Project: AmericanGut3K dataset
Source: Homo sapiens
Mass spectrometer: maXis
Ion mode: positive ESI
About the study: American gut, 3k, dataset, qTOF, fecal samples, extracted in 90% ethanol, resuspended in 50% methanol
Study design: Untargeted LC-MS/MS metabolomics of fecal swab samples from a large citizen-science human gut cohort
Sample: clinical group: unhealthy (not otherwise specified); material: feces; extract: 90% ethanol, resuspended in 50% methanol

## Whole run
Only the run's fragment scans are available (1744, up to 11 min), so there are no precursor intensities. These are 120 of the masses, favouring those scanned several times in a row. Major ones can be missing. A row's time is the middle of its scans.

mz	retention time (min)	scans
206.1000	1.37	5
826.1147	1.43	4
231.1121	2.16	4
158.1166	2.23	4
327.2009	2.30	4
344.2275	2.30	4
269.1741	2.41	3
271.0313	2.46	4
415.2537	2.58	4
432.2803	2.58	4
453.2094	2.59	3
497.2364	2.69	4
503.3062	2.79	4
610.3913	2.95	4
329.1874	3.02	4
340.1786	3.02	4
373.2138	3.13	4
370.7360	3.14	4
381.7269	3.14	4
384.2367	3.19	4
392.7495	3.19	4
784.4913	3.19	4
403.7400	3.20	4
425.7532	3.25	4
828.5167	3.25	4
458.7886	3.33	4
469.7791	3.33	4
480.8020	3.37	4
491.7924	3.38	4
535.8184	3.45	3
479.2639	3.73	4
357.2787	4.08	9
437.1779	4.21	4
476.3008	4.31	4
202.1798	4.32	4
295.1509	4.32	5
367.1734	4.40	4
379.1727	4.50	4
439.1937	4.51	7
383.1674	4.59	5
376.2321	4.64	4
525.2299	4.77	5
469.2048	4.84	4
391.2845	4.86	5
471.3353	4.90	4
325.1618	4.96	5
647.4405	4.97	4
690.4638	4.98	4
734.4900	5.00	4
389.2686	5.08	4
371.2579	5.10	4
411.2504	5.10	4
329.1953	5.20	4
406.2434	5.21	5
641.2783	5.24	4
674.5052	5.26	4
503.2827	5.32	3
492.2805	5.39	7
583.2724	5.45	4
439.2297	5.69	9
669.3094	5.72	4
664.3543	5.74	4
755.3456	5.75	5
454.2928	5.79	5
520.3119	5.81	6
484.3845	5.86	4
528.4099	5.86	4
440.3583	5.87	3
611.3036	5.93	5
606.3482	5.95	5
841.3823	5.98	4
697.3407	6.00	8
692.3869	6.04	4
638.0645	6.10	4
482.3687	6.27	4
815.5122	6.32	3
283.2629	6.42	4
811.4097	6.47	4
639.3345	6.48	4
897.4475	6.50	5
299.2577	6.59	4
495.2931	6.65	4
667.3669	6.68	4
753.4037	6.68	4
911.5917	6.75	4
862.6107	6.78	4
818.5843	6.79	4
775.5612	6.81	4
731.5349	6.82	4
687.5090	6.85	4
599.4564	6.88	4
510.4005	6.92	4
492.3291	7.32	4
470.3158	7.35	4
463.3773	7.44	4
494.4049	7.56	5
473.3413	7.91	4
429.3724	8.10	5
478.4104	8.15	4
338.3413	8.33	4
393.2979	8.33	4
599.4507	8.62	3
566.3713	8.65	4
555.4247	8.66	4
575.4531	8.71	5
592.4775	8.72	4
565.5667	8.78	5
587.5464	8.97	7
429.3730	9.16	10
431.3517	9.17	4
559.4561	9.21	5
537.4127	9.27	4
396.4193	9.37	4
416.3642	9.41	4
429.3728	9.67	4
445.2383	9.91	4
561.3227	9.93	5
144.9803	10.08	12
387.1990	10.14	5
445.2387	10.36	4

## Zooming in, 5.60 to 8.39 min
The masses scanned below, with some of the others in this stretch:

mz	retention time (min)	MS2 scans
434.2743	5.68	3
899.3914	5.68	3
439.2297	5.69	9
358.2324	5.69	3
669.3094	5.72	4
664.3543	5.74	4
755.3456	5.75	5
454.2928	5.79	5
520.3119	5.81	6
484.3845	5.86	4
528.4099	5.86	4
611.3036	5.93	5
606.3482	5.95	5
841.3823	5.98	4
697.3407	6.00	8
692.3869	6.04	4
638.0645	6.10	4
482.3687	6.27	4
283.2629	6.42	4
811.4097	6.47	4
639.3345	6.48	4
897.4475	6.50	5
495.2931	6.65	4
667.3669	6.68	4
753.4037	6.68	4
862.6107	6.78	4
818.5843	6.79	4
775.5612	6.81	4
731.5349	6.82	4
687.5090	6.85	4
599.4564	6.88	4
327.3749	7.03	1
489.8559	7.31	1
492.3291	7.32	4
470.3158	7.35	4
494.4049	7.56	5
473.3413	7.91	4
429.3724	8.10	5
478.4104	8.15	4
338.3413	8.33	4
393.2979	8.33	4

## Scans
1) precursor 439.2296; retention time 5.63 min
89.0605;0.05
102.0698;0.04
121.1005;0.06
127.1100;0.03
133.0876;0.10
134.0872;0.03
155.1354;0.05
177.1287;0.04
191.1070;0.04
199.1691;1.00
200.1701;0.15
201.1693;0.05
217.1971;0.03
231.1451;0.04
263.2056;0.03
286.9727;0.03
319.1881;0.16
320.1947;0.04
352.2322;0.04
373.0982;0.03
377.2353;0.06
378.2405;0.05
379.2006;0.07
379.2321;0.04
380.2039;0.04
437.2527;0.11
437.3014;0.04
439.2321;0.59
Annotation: Ion formula probably C21H36NaO8+. This scan alone may not settle the call. Estimated probability 0.81.
Fragment ions: 439.2321 precursor; 199.1691 C12H23O2+; 121.1005 C9H13+; 89.0605 C4H9O2+

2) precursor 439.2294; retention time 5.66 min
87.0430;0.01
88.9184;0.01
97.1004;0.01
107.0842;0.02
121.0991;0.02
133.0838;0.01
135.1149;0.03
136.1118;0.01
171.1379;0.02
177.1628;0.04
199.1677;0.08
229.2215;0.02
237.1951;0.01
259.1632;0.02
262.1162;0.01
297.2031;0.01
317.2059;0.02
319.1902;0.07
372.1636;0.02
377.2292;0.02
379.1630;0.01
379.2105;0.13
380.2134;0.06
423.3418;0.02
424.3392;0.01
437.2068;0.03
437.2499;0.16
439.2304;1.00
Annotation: Ion formula probably C21H36NaO8+. This scan alone may not settle the call. Estimated probability 0.88.
Fragment ions: 439.2304 precursor; 377.2292 C20H34NaO5+ (loss of CH2O3); 319.1902 C19H27O4+; 297.2031 C15H30NaO4+; 199.1677 C12H23O2+; 177.1628 C13H21+; 171.1379 C10H19O2+; 97.1004 C7H13+; 87.0430 C4H7O2+

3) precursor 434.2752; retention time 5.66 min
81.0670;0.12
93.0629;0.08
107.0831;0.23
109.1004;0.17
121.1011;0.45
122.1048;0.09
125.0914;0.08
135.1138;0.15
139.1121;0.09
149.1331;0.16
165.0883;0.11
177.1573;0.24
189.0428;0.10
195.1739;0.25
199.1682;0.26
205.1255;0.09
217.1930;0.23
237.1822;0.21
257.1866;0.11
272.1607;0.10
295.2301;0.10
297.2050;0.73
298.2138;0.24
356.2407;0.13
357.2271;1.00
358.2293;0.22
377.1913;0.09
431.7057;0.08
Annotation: Ion formula probably C21H40NO8+. This scan alone may not settle the call. Estimated probability 0.77.
Fragment ions: 357.2271 C19H33O6+ (loss of C2H7NO2); 356.2407 C19H34NO5+ (loss of C2H6O3); 297.2050 C17H29O4+; 199.1682 C12H23O2+; 195.1739 C13H23O+; 189.0428 C10H7NO3+•; 149.1331 C11H17+; 139.1121 C9H15O+; 121.1011 C9H13+; 109.1004 C8H13+

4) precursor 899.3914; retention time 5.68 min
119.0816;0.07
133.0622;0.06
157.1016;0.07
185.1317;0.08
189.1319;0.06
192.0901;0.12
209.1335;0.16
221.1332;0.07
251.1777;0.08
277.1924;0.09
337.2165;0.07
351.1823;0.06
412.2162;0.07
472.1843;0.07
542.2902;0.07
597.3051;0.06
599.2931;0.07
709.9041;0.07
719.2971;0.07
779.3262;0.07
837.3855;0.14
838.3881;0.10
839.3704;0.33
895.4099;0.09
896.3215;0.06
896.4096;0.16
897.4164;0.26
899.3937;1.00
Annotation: Losses from the precursor: C2H4O2 to 839.3704. By mass alone: 157.1016 C12H13+.

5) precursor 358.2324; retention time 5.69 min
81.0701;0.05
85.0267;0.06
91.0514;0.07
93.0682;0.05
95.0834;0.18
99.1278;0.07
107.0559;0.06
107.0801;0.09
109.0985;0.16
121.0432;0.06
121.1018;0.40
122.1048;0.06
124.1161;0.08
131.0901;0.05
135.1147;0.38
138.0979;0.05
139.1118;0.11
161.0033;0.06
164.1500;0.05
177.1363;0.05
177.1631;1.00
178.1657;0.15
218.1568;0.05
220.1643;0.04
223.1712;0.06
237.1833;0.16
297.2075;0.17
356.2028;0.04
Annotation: Ion C21H32N3S+, likely [M+H]+ of C21H31N3S; structure open. This scan alone may not settle the call. Estimated probability 0.70.
Chance of each structure for C21H31N3S [M+H]+: CC(C=CC1=C(C)CCCC1(C)C)=CC=CC(C)=CC=NNC(N)=S, p=0.24; not listed, p=0.76
Fragment ions: 177.1631 C13H21+; 121.1018 C9H13+; 81.0701 C6H9+

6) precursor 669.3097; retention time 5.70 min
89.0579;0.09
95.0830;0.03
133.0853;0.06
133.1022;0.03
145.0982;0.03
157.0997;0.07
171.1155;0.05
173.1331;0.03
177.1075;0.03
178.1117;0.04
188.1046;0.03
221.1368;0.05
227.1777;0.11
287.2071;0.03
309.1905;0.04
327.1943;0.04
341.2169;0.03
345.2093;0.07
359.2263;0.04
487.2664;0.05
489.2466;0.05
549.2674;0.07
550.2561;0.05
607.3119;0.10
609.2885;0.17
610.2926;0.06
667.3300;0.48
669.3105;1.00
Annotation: Ion formula probably C31H50NaO14+.

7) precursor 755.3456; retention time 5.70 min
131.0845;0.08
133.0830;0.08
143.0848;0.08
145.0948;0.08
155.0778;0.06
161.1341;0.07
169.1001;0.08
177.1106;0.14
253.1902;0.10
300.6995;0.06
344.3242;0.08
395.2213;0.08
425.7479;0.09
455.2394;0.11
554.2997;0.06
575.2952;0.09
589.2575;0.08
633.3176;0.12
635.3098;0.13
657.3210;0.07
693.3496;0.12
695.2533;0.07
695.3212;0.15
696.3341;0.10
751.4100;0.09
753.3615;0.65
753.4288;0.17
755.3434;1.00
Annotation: Ion formula probably C35H56NaO16+. Another ion of the same compound would help confirm this.

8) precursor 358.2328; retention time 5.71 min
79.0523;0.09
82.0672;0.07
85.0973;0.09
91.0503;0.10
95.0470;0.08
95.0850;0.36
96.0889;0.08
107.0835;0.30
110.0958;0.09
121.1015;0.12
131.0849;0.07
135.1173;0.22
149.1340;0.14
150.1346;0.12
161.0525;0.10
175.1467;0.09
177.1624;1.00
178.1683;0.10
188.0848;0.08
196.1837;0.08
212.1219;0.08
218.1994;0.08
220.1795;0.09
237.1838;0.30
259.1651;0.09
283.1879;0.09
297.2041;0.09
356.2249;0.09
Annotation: By mass alone: 135.1173 C10H15+, 131.0849 C10H11+, 121.1015 C9H13+, 110.0958 C7H12N+, 95.0850 C7H11+.

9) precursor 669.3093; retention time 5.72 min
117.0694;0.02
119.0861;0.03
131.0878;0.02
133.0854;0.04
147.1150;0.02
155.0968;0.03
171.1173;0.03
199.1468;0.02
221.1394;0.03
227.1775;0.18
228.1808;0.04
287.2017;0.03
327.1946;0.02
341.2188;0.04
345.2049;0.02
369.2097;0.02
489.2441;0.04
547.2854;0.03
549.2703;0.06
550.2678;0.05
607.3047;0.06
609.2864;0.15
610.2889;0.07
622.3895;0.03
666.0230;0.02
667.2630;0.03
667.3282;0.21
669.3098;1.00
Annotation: Ion formula probably C31H50NaO14+. Estimated probability 0.71.
Fragment ions: 669.3098 precursor; 609.2864 C29H46NaO12+ (loss of C2H4O2); 607.3047 C30H48NaO11+ (loss of CH2O3); 549.2703 C29H41O10+; 489.2441 C25H38NaO8+; 369.2097 C16H33O9+; 327.1946 C21H27O3+; 287.2017 C19H27O2+; 199.1468 C15H19+; 171.1173 C13H15+; 133.0854 C6H13O3+; 119.0861 C9H11+; 117.0694 C9H9+

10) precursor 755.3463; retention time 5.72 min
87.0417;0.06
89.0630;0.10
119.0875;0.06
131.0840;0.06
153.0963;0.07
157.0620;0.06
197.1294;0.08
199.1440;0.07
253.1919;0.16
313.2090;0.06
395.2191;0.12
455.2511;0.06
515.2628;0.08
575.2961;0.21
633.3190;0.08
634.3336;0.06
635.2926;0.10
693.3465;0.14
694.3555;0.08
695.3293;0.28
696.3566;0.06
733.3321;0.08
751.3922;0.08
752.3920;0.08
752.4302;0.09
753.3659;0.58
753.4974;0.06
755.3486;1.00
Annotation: Ion formula probably C35H56NaO16+. Another ion of the same compound would help confirm this.

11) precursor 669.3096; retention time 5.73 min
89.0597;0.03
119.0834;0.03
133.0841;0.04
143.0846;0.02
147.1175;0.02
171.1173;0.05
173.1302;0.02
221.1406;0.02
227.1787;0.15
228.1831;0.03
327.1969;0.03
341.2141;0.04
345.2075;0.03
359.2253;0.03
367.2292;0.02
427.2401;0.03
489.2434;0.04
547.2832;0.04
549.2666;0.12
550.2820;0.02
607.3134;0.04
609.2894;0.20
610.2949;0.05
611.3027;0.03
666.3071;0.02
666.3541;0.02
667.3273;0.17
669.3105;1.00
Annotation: Ion formula probably C31H50NaO14+. Estimated probability 0.71.
Fragment ions: 669.3105 precursor; 547.2832 C28H44NaO9+; 489.2434 C25H38NaO8+; 345.2075 C21H29O4+; 341.2141 C15H33O8+; 327.1969 C21H27O3+; 227.1787 C17H23+; 171.1173 C13H15+; 147.1175 C11H15+; 143.0846 C11H11+; 89.0597 C4H9O2+

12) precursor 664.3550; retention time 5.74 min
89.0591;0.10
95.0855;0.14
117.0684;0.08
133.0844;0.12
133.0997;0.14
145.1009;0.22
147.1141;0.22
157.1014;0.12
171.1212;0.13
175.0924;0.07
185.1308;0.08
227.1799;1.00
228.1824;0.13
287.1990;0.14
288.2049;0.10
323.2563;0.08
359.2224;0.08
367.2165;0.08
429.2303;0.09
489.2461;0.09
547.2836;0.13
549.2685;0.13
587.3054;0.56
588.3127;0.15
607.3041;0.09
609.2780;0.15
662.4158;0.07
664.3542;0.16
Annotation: Ion formula probably C31H54NO14+. Another ion of the same compound would help confirm this. Estimated probability 0.76.
Fragment ions: 664.3542 precursor; 588.3127 C29H48O12+•; 587.3054 C29H47O12+ (loss of C2H7NO2); 549.2685 C29H41O10+; 429.2303 C18H37O11+; 359.2224 C22H31O4+; 323.2563 C20H35O3+; 287.1990 C19H27O2+; 227.1799 C17H23+; 157.1014 C12H13+; 145.1009 C11H13+; 95.0855 C7H11+; 89.0591 C4H9O2+

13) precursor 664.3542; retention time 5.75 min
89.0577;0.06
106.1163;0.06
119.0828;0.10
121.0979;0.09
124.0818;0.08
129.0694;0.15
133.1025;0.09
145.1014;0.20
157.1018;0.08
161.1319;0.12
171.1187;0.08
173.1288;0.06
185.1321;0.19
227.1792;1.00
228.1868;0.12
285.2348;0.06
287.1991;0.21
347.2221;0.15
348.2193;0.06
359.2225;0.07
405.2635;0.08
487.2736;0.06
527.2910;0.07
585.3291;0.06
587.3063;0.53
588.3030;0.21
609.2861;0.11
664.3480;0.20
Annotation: Ion formula probably C31H54NO14+. Another ion of the same compound would help confirm this. Estimated probability 0.77.
Fragment ions: 664.3480 precursor; 588.3030 C28H46NO12+ (loss of C3H8O2); 587.3063 C29H47O12+ (loss of C2H7NO2); 585.3291 C30H49O11+ (loss of CH5NO3); 487.2736 C21H43O12+; 405.2635 C24H37O5+; 359.2225 C22H31O4+; 347.2221 C21H31O4+; 287.1991 C19H27O2+; 228.1868 C17H24+•; 227.1792 C17H23+; 185.1321 C14H17+; 161.1319 C12H17+; 157.1018 C12H13+; 145.1014 C11H13+; 129.0694 C10H9+

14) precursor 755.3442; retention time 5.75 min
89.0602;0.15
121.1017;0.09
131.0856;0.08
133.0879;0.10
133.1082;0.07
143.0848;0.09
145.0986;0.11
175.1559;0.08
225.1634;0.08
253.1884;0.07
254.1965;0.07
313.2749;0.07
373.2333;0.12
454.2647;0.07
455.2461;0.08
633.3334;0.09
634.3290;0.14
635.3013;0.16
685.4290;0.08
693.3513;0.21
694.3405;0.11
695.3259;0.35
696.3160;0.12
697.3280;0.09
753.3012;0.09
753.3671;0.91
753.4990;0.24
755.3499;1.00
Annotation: Ion formula probably C35H56NaO16+. Another ion of the same compound would help confirm this.

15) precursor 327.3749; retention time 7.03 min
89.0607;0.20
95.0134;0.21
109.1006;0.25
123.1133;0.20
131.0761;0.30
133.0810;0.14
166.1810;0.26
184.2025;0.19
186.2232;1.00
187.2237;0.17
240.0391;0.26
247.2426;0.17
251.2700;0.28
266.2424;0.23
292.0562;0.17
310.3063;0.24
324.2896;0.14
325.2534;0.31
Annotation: By mass alone: 109.1006 C8H13+, 95.0134 C5H3O2+.

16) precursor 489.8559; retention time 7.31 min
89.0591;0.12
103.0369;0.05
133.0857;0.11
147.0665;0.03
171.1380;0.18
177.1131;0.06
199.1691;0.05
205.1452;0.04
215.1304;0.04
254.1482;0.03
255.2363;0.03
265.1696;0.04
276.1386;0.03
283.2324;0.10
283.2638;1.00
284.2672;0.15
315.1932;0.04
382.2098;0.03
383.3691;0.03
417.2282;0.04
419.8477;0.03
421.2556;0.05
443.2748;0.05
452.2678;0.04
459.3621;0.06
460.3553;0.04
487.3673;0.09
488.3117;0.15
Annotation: By mass alone: 171.1380 C10H19O2+, 89.0591 C4H9O2+.

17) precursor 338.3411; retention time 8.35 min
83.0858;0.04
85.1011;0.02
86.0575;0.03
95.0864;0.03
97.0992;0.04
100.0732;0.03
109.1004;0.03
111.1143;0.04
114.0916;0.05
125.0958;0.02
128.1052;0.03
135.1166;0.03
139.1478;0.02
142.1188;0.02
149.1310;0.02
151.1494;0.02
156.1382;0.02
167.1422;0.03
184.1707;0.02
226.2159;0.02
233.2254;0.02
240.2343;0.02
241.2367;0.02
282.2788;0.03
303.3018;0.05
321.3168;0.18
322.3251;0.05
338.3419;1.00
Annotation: Ion formula C22H44NO+; adduct and structure open. This scan alone may not settle the call.

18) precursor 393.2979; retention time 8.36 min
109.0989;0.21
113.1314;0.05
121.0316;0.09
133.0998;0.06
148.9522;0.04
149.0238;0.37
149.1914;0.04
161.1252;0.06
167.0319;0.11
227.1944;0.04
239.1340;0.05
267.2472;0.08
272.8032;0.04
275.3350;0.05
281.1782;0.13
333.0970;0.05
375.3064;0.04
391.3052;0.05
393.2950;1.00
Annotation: Ion formula C22H42NaO4+; adduct and structure open. This scan alone may not settle the call.

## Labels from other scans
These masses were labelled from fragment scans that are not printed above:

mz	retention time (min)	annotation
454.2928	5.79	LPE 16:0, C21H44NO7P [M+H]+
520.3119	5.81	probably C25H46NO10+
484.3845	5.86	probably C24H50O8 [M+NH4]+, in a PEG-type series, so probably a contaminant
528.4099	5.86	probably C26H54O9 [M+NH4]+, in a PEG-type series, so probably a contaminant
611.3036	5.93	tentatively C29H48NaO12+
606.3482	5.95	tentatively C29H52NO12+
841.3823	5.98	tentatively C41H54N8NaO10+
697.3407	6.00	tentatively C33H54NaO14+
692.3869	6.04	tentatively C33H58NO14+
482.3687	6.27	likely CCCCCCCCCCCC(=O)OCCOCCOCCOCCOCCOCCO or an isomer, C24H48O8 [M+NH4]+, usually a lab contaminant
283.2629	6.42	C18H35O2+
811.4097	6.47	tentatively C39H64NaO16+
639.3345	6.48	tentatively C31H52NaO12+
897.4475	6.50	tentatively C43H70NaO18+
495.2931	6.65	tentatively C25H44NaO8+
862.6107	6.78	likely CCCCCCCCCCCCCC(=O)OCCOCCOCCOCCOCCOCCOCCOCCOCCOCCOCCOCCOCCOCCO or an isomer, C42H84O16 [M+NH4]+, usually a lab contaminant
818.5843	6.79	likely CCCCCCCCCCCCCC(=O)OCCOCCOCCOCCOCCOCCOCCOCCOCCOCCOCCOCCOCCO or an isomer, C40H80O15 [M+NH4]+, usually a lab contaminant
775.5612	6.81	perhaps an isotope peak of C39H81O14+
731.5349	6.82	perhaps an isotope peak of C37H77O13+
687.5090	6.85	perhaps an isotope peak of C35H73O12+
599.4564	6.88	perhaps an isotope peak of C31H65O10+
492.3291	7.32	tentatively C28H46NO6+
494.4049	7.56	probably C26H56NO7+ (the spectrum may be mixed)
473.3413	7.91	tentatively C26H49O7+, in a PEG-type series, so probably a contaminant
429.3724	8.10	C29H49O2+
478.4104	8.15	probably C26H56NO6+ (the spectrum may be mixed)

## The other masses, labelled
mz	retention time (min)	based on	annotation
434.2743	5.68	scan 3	tentatively C21H40NO8+
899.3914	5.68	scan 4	no label
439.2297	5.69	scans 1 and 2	tentatively C21H36NaO8+
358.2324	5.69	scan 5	probably C21H31N3S [M+H]+
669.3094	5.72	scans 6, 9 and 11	tentatively C31H50NaO14+
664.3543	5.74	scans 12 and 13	tentatively C31H54NO14+
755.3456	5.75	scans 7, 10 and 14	tentatively C35H56NaO16+
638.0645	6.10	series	likely an ethoxylated polymer, one of a series with steps of C2H4O
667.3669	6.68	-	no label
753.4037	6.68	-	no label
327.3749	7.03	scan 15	no label
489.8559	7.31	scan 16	no label
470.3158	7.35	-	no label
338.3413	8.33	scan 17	probably C22H44NO+
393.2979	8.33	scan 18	probably C22H42NaO4+